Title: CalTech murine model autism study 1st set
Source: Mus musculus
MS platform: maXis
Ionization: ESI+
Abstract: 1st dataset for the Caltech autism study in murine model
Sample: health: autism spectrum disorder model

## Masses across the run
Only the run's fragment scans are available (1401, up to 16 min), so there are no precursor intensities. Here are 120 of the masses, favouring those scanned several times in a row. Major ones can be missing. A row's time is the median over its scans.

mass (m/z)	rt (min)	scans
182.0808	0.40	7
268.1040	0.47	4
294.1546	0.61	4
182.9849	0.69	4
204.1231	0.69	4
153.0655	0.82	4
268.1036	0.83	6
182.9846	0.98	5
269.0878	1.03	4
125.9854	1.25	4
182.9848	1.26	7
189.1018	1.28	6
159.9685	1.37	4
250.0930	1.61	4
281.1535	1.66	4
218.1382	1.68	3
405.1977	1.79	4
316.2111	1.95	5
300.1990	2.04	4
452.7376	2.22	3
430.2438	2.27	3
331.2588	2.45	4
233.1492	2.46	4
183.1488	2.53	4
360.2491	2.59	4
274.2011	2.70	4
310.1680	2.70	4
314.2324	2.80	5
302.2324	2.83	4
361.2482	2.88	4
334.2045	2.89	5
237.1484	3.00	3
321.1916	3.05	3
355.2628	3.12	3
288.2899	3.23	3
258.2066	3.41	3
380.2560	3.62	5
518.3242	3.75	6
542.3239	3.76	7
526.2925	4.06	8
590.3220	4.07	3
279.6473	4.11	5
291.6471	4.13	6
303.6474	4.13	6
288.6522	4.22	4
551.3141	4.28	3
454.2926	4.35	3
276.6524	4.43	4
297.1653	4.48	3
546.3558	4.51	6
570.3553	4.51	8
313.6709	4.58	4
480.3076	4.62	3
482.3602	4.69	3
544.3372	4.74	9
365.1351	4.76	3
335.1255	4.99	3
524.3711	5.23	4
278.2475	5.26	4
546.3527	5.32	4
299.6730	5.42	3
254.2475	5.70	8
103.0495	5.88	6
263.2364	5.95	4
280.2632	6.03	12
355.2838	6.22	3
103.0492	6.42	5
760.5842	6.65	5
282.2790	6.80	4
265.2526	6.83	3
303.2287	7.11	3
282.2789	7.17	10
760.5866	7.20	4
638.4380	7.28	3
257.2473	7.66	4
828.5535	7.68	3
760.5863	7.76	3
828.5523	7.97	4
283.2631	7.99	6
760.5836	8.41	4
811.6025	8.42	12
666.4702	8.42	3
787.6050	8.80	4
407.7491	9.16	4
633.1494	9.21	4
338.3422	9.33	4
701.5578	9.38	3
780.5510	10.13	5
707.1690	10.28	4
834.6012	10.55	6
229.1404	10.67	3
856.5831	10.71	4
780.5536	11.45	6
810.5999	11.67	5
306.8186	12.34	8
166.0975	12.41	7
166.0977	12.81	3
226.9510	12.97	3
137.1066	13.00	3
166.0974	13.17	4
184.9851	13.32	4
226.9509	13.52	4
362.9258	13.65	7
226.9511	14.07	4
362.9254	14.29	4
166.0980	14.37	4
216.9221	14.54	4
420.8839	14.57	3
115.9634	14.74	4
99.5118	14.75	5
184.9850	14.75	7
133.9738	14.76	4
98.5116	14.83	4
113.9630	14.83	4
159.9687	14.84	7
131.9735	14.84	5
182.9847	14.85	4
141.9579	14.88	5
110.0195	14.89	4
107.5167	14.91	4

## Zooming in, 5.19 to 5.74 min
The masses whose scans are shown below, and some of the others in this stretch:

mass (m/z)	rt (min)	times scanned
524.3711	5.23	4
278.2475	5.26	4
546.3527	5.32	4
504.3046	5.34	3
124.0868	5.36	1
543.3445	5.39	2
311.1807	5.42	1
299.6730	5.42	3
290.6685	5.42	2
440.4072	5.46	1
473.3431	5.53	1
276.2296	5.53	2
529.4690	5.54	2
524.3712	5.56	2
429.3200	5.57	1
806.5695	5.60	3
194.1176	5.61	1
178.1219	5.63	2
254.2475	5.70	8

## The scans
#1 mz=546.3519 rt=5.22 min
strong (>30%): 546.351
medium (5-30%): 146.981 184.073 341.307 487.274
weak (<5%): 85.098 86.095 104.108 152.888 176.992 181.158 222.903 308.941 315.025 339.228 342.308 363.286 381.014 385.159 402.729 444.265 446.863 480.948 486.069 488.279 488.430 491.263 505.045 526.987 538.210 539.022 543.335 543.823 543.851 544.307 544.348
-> A weak lead: LPC 18:0 or its isomer PC O-18:0, C26H54NO7P, [M+Na]+.
Peak assignments: 86.095 C5H12N+ | 104.108 C5H14NO+ | 146.981 C2H5NaO4P+ | 176.992 C3H7NaO5P+ | 181.158 C12H21O+ | 339.228 C16H36O5P+ | 341.307 C24H39N+• | 487.274 C23H45NaO7P+ (loss of C3H9N)

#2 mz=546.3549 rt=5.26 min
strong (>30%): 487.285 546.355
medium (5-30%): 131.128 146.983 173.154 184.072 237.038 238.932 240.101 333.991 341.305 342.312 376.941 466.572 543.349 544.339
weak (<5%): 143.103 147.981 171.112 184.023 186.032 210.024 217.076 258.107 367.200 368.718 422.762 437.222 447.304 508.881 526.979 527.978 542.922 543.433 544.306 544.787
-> The ion is C26H54NNaO7P+. This scan alone may not settle the call.

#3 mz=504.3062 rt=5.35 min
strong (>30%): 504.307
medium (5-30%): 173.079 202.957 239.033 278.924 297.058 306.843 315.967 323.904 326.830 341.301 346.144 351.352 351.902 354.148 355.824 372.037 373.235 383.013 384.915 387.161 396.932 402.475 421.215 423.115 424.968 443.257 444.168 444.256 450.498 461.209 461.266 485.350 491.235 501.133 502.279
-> The ion is C23H48NNaO7P+. This scan alone may not settle the call.

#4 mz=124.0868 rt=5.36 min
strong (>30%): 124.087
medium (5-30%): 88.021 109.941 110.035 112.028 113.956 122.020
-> Ion C6H10N3+, likely [M+H]+ of C6H9N3; structure open.

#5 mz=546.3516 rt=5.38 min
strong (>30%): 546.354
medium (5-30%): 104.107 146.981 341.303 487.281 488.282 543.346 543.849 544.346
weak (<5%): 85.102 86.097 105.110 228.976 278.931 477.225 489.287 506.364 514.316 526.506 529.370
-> Probably LPC 18:0, C26H54NO7P, as [M+Na]+.
Peak assignments: 104.107 C5H14NO+ | 146.981 C2H5NaO4P+ | 341.303 C21H41O3+ | 487.281 C23H45NaO7P+ (loss of C3H9N) | 546.354 C26H54NNaO7P+ precursor

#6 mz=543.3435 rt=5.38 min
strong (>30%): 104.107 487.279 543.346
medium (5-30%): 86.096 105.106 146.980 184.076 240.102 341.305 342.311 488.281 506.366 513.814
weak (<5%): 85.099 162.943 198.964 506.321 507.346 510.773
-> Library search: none. Formula: undetermined. Neutral losses: C4H8 to 487.279. Small ions: 104.107 C5H14NO+, 86.096 C5H12N+. Often a marker: 104.107 (choline); isomers are possible.

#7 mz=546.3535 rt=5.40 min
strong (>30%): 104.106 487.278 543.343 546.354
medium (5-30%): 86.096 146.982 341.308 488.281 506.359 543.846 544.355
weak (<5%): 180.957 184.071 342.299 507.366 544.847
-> Probably LPC 18:0, C26H54NO7P, as [M+Na]+.
Peak assignments: 86.096 C5H12N+ | 104.106 C5H14NO+ | 146.982 C2H5NaO4P+ | 341.308 C24H39N+• | 342.299 C20H40NO3+ | 487.278 C23H45NaO7P+ (loss of C3H9N) | 546.354 C26H54NNaO7P+ precursor

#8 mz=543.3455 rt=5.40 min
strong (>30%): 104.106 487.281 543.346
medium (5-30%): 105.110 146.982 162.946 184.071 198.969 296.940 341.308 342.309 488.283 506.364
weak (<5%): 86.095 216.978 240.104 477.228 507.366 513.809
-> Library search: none. Formula: undetermined. Neutral losses: C4H8 to 487.281. Small ions: 104.106 C5H14NO+, 86.095 C5H12N+. Often a marker: 104.106 (choline); isomers are possible.

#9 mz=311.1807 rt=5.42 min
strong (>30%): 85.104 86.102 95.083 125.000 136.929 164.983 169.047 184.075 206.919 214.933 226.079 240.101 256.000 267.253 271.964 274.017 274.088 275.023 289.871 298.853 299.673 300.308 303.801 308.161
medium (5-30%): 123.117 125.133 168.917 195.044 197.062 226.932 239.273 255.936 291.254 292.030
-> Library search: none. Formula: undetermined. Small ions: 125.133 C9H17+, 123.117 C9H15+.

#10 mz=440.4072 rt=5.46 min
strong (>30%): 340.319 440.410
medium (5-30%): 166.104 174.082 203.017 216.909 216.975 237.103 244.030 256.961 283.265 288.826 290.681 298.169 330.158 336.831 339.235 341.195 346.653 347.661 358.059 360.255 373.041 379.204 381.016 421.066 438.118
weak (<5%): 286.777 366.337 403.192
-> Tentative composition C27H54NO3+. This scan alone may not settle the call.

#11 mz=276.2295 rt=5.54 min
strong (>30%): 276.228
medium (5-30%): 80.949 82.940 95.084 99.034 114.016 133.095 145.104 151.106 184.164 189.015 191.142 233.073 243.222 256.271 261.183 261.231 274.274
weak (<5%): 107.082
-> The ion is C16H31NNaO+. This ion alone may not settle the call.

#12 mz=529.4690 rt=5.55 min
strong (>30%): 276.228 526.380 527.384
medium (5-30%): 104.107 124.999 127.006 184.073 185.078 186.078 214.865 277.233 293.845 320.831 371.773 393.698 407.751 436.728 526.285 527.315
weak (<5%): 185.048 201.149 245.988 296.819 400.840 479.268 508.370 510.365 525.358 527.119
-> The ion is C32H62N2NaO2+. This ion alone may not settle the call. Some main peaks are unassigned, so the spectrum may be mixed.

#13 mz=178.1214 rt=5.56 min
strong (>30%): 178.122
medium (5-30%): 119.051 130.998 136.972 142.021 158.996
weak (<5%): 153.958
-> The ion is C11H16NO+. This scan alone may not settle the call.

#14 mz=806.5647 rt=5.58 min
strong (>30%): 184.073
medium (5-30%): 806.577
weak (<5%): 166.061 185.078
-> PC 38:6, C46H80NO8P, [M+H]+; phosphatidylcholine by its class-specific fragments. Sum composition; the individual chains are not resolved.
Peak assignments: 166.061 C5H13NO3P+ | 184.073 C5H15NO4P+

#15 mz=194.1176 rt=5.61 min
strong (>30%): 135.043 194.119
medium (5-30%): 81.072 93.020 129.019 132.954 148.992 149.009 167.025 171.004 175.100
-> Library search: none. Formula: undetermined. Neutral losses: C3H9N to 135.043.

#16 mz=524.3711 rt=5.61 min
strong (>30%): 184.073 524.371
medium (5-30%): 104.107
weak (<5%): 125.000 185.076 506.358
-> Lipid: LPC 18:0 (C26H54NO7P, [M+H]+). The spectrum gives chain length, not branching or attachment site.
Peak assignments: 104.107 C5H14NO+ | 125.000 C2H6O4P+ | 184.073 C5H15NO4P+ | 506.358 C26H53NO6P+ (loss of H2O) | 524.371 C26H55NO7P+ precursor

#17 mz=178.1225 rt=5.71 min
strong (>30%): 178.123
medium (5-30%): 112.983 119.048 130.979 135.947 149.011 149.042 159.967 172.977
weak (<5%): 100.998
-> Tentative composition C11H16NO+.

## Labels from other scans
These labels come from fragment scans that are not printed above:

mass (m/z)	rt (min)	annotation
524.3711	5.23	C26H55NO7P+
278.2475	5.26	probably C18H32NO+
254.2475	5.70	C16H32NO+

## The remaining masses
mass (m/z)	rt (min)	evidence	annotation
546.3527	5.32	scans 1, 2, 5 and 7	likely LPC 18:0, C26H54NO7P [M+Na]+
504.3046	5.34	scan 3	probably C23H48NNaO7P+
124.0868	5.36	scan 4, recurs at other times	probably C6H9N3 [M+H]+ (perhaps background, or a peak's tail)
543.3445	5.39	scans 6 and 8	unknown
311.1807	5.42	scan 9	unknown
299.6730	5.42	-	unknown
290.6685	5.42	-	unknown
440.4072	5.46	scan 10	tentatively C27H54NO3+
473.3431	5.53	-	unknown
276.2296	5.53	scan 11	probably C16H31NNaO+
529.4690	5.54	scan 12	probably C32H62N2NaO2+ (the spectrum may be mixed)
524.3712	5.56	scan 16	LPC 18:0, C26H54NO7P [M+H]+
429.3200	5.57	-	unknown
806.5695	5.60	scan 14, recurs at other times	PC 38:6, C46H80NO8P [M+H]+ (perhaps background, or a peak's tail)
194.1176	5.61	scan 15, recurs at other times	unknown (perhaps background, or a peak's tail)
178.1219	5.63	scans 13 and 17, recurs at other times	probably C11H16NO+ (perhaps background, or a peak's tail)